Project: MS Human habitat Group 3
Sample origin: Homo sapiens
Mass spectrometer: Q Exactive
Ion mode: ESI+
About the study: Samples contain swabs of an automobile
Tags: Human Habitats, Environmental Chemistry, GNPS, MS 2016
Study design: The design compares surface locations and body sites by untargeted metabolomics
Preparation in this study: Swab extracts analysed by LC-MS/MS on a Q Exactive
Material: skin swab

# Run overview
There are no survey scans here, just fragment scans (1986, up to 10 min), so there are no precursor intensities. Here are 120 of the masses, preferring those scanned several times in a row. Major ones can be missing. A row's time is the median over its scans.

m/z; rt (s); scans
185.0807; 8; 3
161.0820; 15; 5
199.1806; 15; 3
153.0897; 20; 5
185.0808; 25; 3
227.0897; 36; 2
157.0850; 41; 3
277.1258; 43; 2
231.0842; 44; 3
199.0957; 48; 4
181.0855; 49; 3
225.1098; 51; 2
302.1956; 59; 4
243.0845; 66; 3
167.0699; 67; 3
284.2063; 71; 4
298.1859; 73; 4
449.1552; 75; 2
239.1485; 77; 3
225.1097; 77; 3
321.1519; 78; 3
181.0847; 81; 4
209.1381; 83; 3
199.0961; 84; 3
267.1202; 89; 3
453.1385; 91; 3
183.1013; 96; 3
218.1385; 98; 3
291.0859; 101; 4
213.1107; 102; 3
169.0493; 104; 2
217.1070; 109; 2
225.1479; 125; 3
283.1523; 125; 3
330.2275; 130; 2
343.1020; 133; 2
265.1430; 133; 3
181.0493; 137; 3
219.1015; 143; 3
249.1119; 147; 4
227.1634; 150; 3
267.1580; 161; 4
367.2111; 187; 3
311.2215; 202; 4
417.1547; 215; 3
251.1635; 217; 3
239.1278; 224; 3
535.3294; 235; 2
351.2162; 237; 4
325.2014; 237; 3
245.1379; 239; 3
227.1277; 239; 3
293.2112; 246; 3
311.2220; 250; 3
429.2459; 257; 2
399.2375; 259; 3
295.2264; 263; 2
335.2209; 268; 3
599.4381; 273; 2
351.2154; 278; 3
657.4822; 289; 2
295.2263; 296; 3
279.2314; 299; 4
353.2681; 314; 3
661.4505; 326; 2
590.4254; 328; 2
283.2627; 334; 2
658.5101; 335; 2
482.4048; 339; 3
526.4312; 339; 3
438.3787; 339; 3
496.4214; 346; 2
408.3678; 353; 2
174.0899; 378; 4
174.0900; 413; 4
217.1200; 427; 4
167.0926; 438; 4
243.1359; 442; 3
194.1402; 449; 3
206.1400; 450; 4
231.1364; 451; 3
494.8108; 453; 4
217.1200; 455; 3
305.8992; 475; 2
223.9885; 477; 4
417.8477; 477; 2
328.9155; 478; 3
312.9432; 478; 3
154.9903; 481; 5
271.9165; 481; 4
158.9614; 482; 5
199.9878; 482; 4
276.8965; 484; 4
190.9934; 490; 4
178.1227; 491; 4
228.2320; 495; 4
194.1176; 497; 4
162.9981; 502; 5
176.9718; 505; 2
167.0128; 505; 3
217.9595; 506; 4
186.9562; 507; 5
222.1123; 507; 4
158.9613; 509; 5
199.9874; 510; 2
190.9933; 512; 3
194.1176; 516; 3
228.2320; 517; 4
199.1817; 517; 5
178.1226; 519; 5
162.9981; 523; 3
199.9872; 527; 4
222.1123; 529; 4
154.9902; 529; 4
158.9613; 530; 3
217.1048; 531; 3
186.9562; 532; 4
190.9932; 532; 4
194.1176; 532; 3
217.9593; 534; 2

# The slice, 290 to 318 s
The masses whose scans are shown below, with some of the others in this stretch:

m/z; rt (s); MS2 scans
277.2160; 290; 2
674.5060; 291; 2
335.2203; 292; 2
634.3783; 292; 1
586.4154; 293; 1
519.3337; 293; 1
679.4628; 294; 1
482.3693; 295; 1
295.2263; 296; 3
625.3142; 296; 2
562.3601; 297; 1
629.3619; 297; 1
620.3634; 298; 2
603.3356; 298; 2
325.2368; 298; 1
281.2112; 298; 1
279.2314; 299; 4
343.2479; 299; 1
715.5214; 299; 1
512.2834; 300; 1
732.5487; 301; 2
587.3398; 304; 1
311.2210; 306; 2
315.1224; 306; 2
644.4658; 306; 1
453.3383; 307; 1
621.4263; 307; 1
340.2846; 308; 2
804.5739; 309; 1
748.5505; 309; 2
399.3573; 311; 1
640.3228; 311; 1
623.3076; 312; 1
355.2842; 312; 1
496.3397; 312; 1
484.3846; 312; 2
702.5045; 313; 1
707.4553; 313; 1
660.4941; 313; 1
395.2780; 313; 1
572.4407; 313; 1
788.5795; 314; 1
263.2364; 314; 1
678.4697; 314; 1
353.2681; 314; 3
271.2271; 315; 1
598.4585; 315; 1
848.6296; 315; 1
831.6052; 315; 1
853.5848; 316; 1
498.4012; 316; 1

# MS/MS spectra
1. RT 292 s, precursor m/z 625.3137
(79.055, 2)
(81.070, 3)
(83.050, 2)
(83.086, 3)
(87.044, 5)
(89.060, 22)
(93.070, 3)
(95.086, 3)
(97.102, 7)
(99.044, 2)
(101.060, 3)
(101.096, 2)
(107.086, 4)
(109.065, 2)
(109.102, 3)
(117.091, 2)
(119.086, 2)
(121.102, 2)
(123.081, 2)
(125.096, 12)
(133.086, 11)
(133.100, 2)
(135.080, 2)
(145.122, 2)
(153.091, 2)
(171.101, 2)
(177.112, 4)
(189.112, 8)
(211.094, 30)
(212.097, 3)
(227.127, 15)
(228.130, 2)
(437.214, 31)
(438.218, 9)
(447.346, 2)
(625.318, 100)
Low-mass fragments fit 125.096 C8H13O+, 123.081 C8H11O+, 121.102 C9H13+, 119.086 C9H11+, 117.091 C6H13O2+, 109.102 C8H13+, 109.065 C7H9O+, 107.086 C8H11+, 101.096 C6H13O+, 101.060 C5H9O2+, 99.044 C5H7O2+, 97.102 C7H13+, 95.086 C7H11+, 93.070 C7H9+, 89.060 C4H9O2+, 87.044 C4H7O2+, 83.086 C6H11+, 83.050 C5H7O+, 81.070 C6H9+, 79.055 C6H7+. Often a marker: 89.060 (polyethylene glycol unit); isomers are possible. Formula: undetermined. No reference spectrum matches.

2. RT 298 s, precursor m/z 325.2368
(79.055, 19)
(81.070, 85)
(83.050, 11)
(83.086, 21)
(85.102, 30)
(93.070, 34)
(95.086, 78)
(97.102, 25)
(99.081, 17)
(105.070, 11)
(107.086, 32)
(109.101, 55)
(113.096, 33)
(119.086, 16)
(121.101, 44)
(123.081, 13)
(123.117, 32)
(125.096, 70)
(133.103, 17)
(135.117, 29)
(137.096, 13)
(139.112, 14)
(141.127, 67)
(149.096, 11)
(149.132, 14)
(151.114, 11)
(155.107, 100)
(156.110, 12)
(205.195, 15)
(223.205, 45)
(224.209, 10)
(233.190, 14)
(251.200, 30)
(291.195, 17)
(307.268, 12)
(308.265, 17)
Ion formula C19H33O4+; adduct and structure open. Estimated probability 0.99.
Annotated peaks: m/z 79.055 C6H7+; m/z 81.070 C6H9+; m/z 83.050 C5H7O+; m/z 83.086 C6H11+; m/z 85.102 C6H13+; m/z 93.070 C7H9+; m/z 95.086 C7H11+; m/z 97.102 C7H13+; m/z 99.081 C6H11O+; m/z 105.070 C8H9+; m/z 107.086 C8H11+; m/z 109.101 C8H13+; m/z 113.096 C7H13O+; m/z 119.086 C9H11+; m/z 121.101 C9H13+; m/z 123.081 C8H11O+; m/z 123.117 C9H15+; m/z 125.096 C8H13O+; m/z 135.117 C10H15+ (C9H18O4 lost); m/z 137.096 C9H13O+ (C10H20O3 lost); m/z 139.112 C9H15O+ (C10H18O3 lost); m/z 141.127 C9H17O+ (C10H16O3 lost); m/z 149.096 C10H13O+ (C9H20O3 lost); m/z 149.132 C11H17+ (C8H16O4 lost); m/z 155.107 C9H15O2+ (C10H18O2 lost); m/z 205.195 C15H25+ (C4H8O4 lost); m/z 223.205 C15H27O+ (C4H6O3 lost); m/z 233.190 C16H25O+ (C3H8O3 lost); m/z 251.200 C16H27O2+ (C3H6O2 lost); m/z 291.195 C18H27O3+

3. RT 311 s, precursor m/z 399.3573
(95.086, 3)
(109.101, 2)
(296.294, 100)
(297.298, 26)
[M+H]+ of C23H46N2O3; probably pendecamaine, CCCCCCCCCCCCCCCC(=O)NCCC[N+](C)(C)CC(=O)[O-] or a near isomer. Estimated probability 0.80.
Annotated peaks: m/z 296.294 C19H38NO+ (C4H9NO2 lost)

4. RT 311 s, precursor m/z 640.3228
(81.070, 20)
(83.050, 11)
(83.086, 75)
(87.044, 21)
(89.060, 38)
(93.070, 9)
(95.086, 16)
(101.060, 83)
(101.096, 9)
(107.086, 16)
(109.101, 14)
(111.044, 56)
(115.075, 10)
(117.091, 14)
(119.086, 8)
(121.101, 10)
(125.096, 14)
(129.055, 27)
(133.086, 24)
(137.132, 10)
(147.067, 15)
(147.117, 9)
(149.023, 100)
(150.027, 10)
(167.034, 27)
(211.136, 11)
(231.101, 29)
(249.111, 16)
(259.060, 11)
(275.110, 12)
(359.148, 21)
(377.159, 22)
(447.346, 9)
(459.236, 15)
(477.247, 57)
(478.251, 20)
Low-mass fragments fit 147.117 C11H15+, 137.132 C10H17+, 125.096 C8H13O+, 121.101 C9H13+, 119.086 C9H11+, 117.091 C6H13O2+, 115.075 C6H11O2+, 111.044 C6H7O2+, 109.101 C8H13+, 107.086 C8H11+, 101.096 C6H13O+, 101.060 C5H9O2+, 95.086 C7H11+, 93.070 C7H9+, 89.060 C4H9O2+, 87.044 C4H7O2+, 83.086 C6H11+, 83.050 C5H7O+, 81.070 C6H9+. Often a marker: 89.060 (polyethylene glycol unit); isomers are possible. Tentative formulas, best first: C32H51NO10P+, score 0.27. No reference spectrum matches.

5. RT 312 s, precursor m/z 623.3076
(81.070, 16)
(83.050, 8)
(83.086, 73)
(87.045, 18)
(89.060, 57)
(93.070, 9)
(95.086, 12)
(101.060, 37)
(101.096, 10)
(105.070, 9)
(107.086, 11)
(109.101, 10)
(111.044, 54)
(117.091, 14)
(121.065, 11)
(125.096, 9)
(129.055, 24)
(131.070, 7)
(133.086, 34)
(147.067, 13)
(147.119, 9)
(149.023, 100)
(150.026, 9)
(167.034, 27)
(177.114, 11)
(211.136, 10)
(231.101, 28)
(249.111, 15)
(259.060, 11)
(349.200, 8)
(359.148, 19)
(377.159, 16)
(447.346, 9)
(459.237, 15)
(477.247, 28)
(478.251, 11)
Low-mass fragments fit 131.070 C6H11O3+, 117.091 C6H13O2+, 111.044 C6H7O2+, 109.101 C8H13+, 107.086 C8H11+, 105.070 C8H9+, 101.096 C6H13O+, 101.060 C5H9O2+, 95.086 C7H11+, 93.070 C7H9+, 89.060 C4H9O2+, 87.045 C4H7O2+, 83.086 C6H11+, 83.050 C5H7O+, 81.070 C6H9+. Often a marker: 89.060 (polyethylene glycol unit); isomers are possible. Tentative formulas, best first: C32H47O12+, score 0.26. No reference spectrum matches.

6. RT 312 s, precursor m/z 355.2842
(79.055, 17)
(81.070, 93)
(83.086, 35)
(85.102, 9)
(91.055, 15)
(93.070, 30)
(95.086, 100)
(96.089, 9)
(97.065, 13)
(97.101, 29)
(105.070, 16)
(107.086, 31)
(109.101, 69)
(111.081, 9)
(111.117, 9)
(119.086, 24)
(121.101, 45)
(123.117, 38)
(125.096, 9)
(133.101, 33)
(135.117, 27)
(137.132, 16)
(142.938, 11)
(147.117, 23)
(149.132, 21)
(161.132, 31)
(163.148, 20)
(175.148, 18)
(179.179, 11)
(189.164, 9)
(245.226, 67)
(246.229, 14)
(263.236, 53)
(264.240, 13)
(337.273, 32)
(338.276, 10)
Ion C21H39O4+, likely [M+H]+ of C21H38O4; structure open. Estimated probability 0.95.
Annotated peaks: m/z 79.055 C6H7+; m/z 81.070 C6H9+; m/z 83.086 C6H11+; m/z 85.102 C6H13+; m/z 91.055 C7H7+; m/z 93.070 C7H9+; m/z 95.086 C7H11+; m/z 97.065 C6H9O+; m/z 97.101 C7H13+; m/z 105.070 C8H9+; m/z 107.086 C8H11+; m/z 109.101 C8H13+; m/z 111.081 C7H11O+; m/z 111.117 C8H15+; m/z 119.086 C9H11+; m/z 121.101 C9H13+; m/z 123.117 C9H15+; m/z 125.096 C8H13O+; m/z 135.117 C10H15+; m/z 137.132 C10H17+; m/z 147.117 C11H15+; m/z 149.132 C11H17+; m/z 161.132 C12H17+; m/z 163.148 C12H19+ (C9H20O4 lost); m/z 175.148 C13H19+; m/z 179.179 C13H23+ (C8H16O4 lost); m/z 189.164 C14H21+; m/z 245.226 C18H29+; m/z 263.236 C18H31O+ (C3H8O3 lost); m/z 337.273 C21H37O3+ (H2O lost)

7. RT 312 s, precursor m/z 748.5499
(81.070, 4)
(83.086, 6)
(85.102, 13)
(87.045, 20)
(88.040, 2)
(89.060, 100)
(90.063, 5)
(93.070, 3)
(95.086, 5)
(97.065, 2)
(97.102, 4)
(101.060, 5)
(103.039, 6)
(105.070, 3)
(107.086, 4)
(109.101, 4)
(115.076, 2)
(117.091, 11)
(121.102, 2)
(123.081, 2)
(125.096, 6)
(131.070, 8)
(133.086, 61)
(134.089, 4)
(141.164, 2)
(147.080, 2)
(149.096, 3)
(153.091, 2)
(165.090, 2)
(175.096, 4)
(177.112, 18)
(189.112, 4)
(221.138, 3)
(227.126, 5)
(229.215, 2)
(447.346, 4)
Low-mass fragments fit 131.070 C6H11O3+, 125.096 C8H13O+, 117.091 C6H13O2+, 103.039 C4H7O3+, 89.060 C4H9O2+, 87.045 C4H7O2+, 85.102 C6H13+, 83.086 C6H11+. Often a marker: 89.060 (polyethylene glycol unit); isomers are possible. Tentative formulas, best first: C40H79NO9P+, score 0.46. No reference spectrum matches.

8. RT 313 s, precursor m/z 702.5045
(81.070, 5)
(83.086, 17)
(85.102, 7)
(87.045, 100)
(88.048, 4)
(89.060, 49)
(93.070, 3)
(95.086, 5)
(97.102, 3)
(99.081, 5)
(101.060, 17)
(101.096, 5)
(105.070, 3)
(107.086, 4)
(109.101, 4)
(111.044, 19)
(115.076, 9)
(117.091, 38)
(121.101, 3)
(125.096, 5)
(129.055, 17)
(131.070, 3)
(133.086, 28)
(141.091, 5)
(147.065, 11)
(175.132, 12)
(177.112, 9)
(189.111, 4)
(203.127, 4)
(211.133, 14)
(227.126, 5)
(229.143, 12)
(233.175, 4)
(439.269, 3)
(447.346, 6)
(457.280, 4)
Tentative formulas, best first: C38H73NO8P+, score 0.78. If right, neutral C38H72NO8P, [M+H]+. Under C38H73NO8P+: fragments: 447.346 C28H47O4+, 233.175 C12H25O4+, 229.143 C12H21O4+, 211.133 C12H19O3+, 175.132 C9H19O3+, 147.065 C6H11O4+, 141.091 C8H13O2+, 129.055 C6H9O3+, 125.096 C8H13O+, 117.091 C6H13O2+, 115.076 C6H11O2+, 111.044 C6H7O2+, 107.086 C8H11+, 101.096 C6H13O+, 101.060 C5H9O2+, 99.081 C6H11O+, 95.086 C7H11+, 87.045 C4H7O2+, 85.102 C6H13+, 83.086 C6H11+, 81.070 C6H9+. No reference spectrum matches.

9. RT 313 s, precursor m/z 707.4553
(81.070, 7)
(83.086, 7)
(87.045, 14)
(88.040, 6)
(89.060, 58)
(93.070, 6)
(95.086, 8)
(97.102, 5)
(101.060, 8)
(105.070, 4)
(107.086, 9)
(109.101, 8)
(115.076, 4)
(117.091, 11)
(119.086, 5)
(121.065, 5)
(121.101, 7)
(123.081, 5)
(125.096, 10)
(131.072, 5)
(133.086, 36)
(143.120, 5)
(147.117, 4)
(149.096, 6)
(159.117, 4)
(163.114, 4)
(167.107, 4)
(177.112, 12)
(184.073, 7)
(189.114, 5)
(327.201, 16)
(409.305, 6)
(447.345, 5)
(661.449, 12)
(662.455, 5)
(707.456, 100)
Neutral losses: CH2O2 to 661.449. Low-mass fragments fit 159.117 C12H15+, 147.117 C11H15+, 125.096 C8H13O+, 123.081 C8H11O+, 121.101 C9H13+, 121.065 C8H9O+, 119.086 C9H11+, 117.091 C6H13O2+, 115.076 C6H11O2+, 109.101 C8H13+, 107.086 C8H11+, 105.070 C8H9+, 101.060 C5H9O2+, 97.102 C7H13+, 95.086 C7H11+, 93.070 C7H9+, 89.060 C4H9O2+, 88.040 C3H6NO2+, 87.045 C4H7O2+, 83.086 C6H11+, 81.070 C6H9+. Often a marker: 89.060 (polyethylene glycol unit); isomers are possible. Formula: undetermined. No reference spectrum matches.

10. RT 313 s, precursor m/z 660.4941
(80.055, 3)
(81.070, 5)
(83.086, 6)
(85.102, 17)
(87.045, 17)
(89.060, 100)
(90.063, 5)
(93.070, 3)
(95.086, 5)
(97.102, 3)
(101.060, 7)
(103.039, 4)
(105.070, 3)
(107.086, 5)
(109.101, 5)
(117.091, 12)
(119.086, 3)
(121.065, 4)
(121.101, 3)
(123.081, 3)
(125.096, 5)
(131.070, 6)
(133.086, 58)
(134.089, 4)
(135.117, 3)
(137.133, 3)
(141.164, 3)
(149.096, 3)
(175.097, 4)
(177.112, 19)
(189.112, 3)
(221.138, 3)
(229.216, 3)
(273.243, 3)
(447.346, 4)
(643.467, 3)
Low-mass fragments fit 131.070 C6H11O3+, 117.091 C6H13O2+, 109.101 C8H13+, 107.086 C8H11+, 101.060 C5H9O2+, 95.086 C7H11+, 89.060 C4H9O2+, 87.045 C4H7O2+, 85.102 C6H13+, 83.086 C6H11+, 81.070 C6H9+. Often a marker: 89.060 (polyethylene glycol unit); isomers are possible. Formula: undetermined. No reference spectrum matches.

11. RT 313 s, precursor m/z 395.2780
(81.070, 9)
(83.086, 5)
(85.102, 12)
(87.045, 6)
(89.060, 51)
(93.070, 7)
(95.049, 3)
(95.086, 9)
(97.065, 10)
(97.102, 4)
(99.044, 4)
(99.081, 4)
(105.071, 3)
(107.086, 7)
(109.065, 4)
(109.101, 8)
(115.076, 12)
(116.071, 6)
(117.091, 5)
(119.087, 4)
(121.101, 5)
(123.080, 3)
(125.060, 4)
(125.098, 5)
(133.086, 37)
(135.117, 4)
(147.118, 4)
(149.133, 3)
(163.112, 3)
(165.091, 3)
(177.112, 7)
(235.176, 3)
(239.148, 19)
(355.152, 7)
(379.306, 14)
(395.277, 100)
Tentative composition C21H40NaO5+. Estimated probability 0.56.
Annotated peaks: m/z 81.070 C6H9+; m/z 83.086 C6H11+; m/z 85.102 C6H13+; m/z 87.045 C4H7O2+; m/z 93.070 C7H9+; m/z 95.049 C6H7O+; m/z 95.086 C7H11+; m/z 97.065 C6H9O+; m/z 97.102 C7H13+; m/z 99.044 C5H7O2+; m/z 99.081 C6H11O+; m/z 107.086 C8H11+; m/z 109.065 C7H9O+; m/z 109.101 C8H13+; m/z 115.076 C6H11O2+; m/z 117.091 C6H13O2+; m/z 121.101 C9H13+; m/z 123.080 C8H11O+; m/z 125.060 C7H9O2+; m/z 135.117 C10H15+; m/z 149.133 C11H17+; m/z 163.112 C11H15O+; m/z 165.091 C10H13O2+; m/z 395.277 precursor

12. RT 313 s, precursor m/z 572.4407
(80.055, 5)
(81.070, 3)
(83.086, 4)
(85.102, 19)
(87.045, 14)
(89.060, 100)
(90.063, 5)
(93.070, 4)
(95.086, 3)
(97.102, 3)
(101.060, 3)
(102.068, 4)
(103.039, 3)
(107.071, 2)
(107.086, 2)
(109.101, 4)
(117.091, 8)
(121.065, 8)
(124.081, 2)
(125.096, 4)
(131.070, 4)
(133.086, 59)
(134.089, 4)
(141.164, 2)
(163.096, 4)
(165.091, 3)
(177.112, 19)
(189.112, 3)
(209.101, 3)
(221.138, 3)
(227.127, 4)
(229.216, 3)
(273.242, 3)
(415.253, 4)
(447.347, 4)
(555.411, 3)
Low-mass fragments fit 121.065 C8H9O+, 117.091 C6H13O2+, 89.060 C4H9O2+, 87.045 C4H7O2+, 85.102 C6H13+. Often a marker: 89.060 (polyethylene glycol unit); isomers are possible. Formula: undetermined. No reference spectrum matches.

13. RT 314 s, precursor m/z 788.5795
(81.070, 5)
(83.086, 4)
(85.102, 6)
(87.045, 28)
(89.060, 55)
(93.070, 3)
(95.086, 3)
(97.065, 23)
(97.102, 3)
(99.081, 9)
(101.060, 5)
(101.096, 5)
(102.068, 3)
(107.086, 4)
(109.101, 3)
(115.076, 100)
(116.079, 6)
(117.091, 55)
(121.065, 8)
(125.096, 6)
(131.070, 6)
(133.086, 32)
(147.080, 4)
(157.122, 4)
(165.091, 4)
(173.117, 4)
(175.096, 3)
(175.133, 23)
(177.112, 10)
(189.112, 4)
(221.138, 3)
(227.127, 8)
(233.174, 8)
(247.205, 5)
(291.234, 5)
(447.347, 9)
Low-mass fragments fit 131.070 C6H11O3+, 125.096 C8H13O+, 121.065 C8H9O+, 117.091 C6H13O2+, 115.076 C6H11O2+, 101.096 C6H13O+, 99.081 C6H11O+, 97.065 C6H9O+, 89.060 C4H9O2+, 87.045 C4H7O2+, 85.102 C6H13+. Often a marker: 89.060 (polyethylene glycol unit); isomers are possible. Formula: undetermined. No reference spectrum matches.

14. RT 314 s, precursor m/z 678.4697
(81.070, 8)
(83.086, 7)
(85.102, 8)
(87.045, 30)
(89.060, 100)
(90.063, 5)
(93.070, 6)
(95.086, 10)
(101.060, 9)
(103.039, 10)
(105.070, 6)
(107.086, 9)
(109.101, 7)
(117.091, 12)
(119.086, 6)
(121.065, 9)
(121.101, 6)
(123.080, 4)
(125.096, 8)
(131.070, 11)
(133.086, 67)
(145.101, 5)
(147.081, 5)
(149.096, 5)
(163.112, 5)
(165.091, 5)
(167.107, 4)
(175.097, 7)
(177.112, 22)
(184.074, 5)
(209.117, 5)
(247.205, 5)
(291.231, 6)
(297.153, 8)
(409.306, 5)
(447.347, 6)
Tentative formulas, best first: C35H69NO9P+, score 0.72. If right, neutral C35H68NO9P, [M+H]+. Under C35H69NO9P+: assigned ions: 409.306 C21H46O5P+, 291.231 C19H31O2+, 247.205 C17H27O+, 209.117 C12H17O3+, 184.074 C5H15NO4P+, 175.097 C8H15O4+, 167.107 C10H15O2+, 165.091 C10H13O2+, 163.112 C11H15O+, 149.096 C10H13O+, 147.081 C10H11O+, 145.101 C11H13+, 131.070 C6H11O3+, 125.096 C8H13O+, 123.080 C8H11O+, 121.101 C9H13+, 121.065 C8H9O+, 119.086 C9H11+, 117.091 C6H13O2+, 109.101 C8H13+, 107.086 C8H11+, 105.070 C8H9+, 103.039 C4H7O3+, 101.060 C5H9O2+, 95.086 C7H11+, 93.070 C7H9+, 87.045 C4H7O2+, 85.102 C6H13+, 83.086 C6H11+, 81.070 C6H9+. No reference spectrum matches.

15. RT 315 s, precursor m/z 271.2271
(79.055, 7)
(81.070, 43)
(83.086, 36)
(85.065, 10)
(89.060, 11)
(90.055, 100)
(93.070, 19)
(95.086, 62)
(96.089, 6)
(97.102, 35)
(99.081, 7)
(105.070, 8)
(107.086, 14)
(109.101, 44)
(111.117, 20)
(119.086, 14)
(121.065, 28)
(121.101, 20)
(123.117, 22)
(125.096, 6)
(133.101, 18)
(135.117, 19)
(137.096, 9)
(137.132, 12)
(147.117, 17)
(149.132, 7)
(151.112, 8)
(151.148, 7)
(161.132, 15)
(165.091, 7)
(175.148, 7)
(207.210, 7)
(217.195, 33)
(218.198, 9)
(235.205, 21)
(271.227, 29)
Ion C16H31O3+, likely [M+H]+ of C16H30O3; structure open. Estimated probability 0.86.
Annotated peaks: m/z 79.055 C6H7+; m/z 81.070 C6H9+ (C10H22O3 lost); m/z 83.086 C6H11+ (C10H20O3 lost); m/z 85.065 C5H9O+ (C11H22O2 lost); m/z 93.070 C7H9+; m/z 95.086 C7H11+ (C9H20O3 lost); m/z 97.102 C7H13+ (C9H18O3 lost); m/z 99.081 C6H11O+ (C10H20O2 lost); m/z 105.070 C8H9+; m/z 107.086 C8H11+; m/z 109.101 C8H13+ (C8H18O3 lost); m/z 111.117 C8H15+ (C8H16O3 lost); m/z 119.086 C9H11+; m/z 121.065 C8H9O+; m/z 121.101 C9H13+; m/z 123.117 C9H15+ (C7H16O3 lost); m/z 125.096 C8H13O+ (C8H18O2 lost); m/z 135.117 C10H15+; m/z 137.096 C9H13O+; m/z 137.132 C10H17+ (C6H14O3 lost); m/z 147.117 C11H15+; m/z 149.132 C11H17+; m/z 151.148 C11H19+ (C5H12O3 lost); m/z 175.148 C13H19+; m/z 207.210 C15H27+ (CH2O2 + H2O lost); m/z 217.195 C16H25+ (3 H2O lost); m/z 235.205 C16H27O+ (2 H2O lost); m/z 271.227 precursor

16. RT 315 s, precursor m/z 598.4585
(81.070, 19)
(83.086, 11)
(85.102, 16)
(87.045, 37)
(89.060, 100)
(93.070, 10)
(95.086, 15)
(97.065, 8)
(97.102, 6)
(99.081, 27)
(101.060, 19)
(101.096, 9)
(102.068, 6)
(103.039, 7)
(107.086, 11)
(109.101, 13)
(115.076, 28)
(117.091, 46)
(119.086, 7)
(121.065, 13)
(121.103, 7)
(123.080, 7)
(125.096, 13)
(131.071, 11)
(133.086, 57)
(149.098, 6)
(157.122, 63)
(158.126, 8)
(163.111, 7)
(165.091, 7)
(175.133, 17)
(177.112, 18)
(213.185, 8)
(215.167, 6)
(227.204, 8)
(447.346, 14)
Low-mass fragments fit 131.071 C6H11O3+, 125.096 C8H13O+, 123.080 C8H11O+, 121.065 C8H9O+, 119.086 C9H11+, 117.091 C6H13O2+, 115.076 C6H11O2+, 109.101 C8H13+, 107.086 C8H11+, 103.039 C4H7O3+, 101.096 C6H13O+, 101.060 C5H9O2+, 99.081 C6H11O+, 97.102 C7H13+, 97.065 C6H9O+, 95.086 C7H11+, 93.070 C7H9+, 89.060 C4H9O2+, 87.045 C4H7O2+, 85.102 C6H13+, 83.086 C6H11+, 81.070 C6H9+. Often a marker: 89.060 (polyethylene glycol unit); isomers are possible. Formula: undetermined. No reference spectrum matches.

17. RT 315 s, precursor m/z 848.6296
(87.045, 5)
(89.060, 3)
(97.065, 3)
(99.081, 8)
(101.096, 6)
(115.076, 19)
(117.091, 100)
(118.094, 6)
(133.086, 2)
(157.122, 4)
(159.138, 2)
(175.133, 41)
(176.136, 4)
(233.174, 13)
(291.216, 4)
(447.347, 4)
[M+NH4]+ of C42H86O15, probably CC(O)COC(C)COC(C)COC(C)COC(C)COC(C)COC(C)COC(C)COC(C)COC(C)COC(C)COC(C)COC(C)COC(C)CO. Estimated probability 0.78. Class: Organooxygen compounds.
Annotated peaks: m/z 87.045 C4H7O2+; m/z 99.081 C6H11O+; m/z 101.096 C6H13O+; m/z 115.076 C6H11O2+; m/z 117.091 C6H13O2+; m/z 157.122 C9H17O2+; m/z 175.133 C9H19O3+; m/z 233.174 C12H25O4+; m/z 447.347 C28H47O4+
Candidates for C42H86O15 [M+NH4]+, with the chance of each: CC(O)COC(C)COC(C)COC(C)COC(C)COC(C)COC(C)COC(C)COC(C)COC(C)COC(C)COC(C)COC(C)COC(C)CO 78%; not listed 22%

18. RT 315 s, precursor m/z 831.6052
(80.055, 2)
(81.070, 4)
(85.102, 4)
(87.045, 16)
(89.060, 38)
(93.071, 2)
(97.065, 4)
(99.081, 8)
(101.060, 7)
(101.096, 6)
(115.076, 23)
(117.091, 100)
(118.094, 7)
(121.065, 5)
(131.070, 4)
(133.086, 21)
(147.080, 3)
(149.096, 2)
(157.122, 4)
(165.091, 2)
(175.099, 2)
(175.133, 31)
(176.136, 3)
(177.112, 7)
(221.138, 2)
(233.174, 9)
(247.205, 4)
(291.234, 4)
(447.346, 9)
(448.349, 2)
Appears at about the same time as scan 17, and together they fit one molecule, C42H86O15, as [M+NH4]+ there and [M+H]+ here. [M+H]+ of C42H86O15; best candidate, uncertain: CC(O)COC(C)COC(C)COC(C)COC(C)COC(C)COC(C)COC(C)COC(C)COC(C)COC(C)COC(C)COC(C)COC(C)CO. This scan alone may not settle the call. Estimated probability 0.68.
Annotated peaks: m/z 85.102 C6H13+; m/z 87.045 C4H7O2+; m/z 89.060 C4H9O2+; m/z 97.065 C6H9O+; m/z 99.081 C6H11O+; m/z 101.060 C5H9O2+; m/z 101.096 C6H13O+; m/z 115.076 C6H11O2+; m/z 117.091 C6H13O2+; m/z 121.065 C8H9O+; m/z 175.133 C9H19O3+; m/z 177.112 C8H17O4+; m/z 233.174 C12H25O4+; m/z 447.346 C28H47O4+
Candidates for C42H86O15 [M+H]+, with the chance of each: CC(O)COC(C)COC(C)COC(C)COC(C)COC(C)COC(C)COC(C)COC(C)COC(C)COC(C)COC(C)COC(C)COC(C)CO 68%; OCCCOCCCOCCCOCCCOCCCOCCCOCCCOCCCOCCCOCCCOCCCOCCCOCCCOCCCO 3%; not listed 29%

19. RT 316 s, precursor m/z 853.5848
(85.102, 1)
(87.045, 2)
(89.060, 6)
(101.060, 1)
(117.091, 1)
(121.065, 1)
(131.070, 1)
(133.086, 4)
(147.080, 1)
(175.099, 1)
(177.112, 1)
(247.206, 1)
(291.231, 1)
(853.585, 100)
Elutes with scan 17, and the two masses fit one molecule, C42H86O15, as [M+NH4]+ there and [M+Na]+ here. [M+Na]+ of C42H86O15; best candidate, uncertain: CC(O)COC(C)COC(C)COC(C)COC(C)COC(C)COC(C)COC(C)COC(C)COC(C)COC(C)COC(C)COC(C)COC(C)CO. Estimated probability 0.68. Class: Organooxygen compounds. Another ion of the same compound would help confirm this.
Annotated peaks: m/z 85.102 C6H13+; m/z 87.045 C4H7O2+; m/z 89.060 C4H9O2+; m/z 101.060 C5H9O2+; m/z 117.091 C6H13O2+; m/z 121.065 C8H9O+; m/z 131.070 C6H11O3+; m/z 147.080 C10H11O+; m/z 177.112 C8H17O4+; m/z 247.206 C17H27O+; m/z 291.231 C19H31O2+; m/z 853.585 precursor

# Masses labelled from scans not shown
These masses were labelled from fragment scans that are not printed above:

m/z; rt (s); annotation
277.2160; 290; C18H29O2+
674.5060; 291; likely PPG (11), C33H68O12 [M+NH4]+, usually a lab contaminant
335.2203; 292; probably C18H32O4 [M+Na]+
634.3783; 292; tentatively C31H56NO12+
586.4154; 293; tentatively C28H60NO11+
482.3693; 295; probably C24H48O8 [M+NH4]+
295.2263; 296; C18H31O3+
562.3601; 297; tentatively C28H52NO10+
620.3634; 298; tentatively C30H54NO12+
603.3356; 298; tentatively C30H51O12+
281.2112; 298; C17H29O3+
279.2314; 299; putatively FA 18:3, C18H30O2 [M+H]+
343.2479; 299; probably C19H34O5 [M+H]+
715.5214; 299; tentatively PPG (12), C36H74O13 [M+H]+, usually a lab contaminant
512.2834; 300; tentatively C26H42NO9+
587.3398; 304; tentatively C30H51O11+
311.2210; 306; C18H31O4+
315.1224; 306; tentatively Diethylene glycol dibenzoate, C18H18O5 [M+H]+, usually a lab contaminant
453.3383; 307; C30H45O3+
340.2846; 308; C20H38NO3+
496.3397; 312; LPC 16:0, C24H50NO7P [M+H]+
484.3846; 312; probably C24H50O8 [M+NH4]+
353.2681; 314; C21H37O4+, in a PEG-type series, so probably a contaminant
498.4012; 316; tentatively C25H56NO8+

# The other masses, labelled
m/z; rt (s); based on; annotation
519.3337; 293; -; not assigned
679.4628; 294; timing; probably [M+Na]+ of the molecule that gives 674.5060 (likely PPG (11)), usually a lab contaminant
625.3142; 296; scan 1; not assigned
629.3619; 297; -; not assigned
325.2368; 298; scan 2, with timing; probably [M+H-H2O]+ of the molecule that gives 343.2479 (C19H34O5)
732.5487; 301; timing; probably [M+NH4]+ of the molecule that gives 715.5214 (tentatively PPG (12)), usually a lab contaminant
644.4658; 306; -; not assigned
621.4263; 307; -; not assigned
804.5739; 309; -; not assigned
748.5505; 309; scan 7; not assigned
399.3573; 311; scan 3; likely pendecamaine or an isomer, C23H46N2O3 [M+H]+, usually a lab contaminant
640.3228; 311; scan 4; not assigned
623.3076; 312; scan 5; not assigned
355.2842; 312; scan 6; probably C21H38O4 [M+H]+
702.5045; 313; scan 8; not assigned
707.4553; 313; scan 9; not assigned
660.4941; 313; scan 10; not assigned
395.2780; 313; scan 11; tentatively C21H40NaO5+
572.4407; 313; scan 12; not assigned
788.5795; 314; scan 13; not assigned
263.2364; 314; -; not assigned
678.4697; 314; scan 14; not assigned
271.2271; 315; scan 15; probably C16H30O3 [M+H]+
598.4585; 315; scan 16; not assigned
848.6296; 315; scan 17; likely CC(O)COC(C)COC(C)COC(C)COC(C)COC(C)COC(C)COC(C)COC(C)COC(C)COC(C)COC(C)COC(C)COC(C)CO, C42H86O15 [M+NH4]+, usually a lab contaminant
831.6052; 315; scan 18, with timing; probably [M+H]+ of the molecule that gives 848.6296 (C42H86O15), usually a lab contaminant
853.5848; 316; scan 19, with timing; probably [M+Na]+ of the molecule that gives 848.6296 (C42H86O15), usually a lab contaminant

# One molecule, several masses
- At 291 s, 2 masses probably come from one molecule, likely PPG (11) (C33H68O12), usually a lab contaminant: 674.5060 [M+NH4]+ and 679.4628 [M+Na]+.
- At 299 s, 2 masses probably come from one molecule, C19H34O5: 343.2479 [M+H]+ and 325.2368 [M+H-H2O]+.
- At 299 s, 2 masses probably come from one molecule, tentatively PPG (12) (C36H74O13), usually a lab contaminant: 715.5214 [M+H]+ and 732.5487 [M+NH4]+.
- At 315 s, 3 masses probably come from one molecule, likely CC(O)COC(C)COC(C)COC(C)COC(C)COC(C)COC(C)COC(C)COC(C)COC(C)COC(C)COC(C)COC(C)COC(C)CO (C42H86O15), usually a lab contaminant: 848.6296 [M+NH4]+, 831.6052 [M+H]+ and 853.5848 [M+Na]+.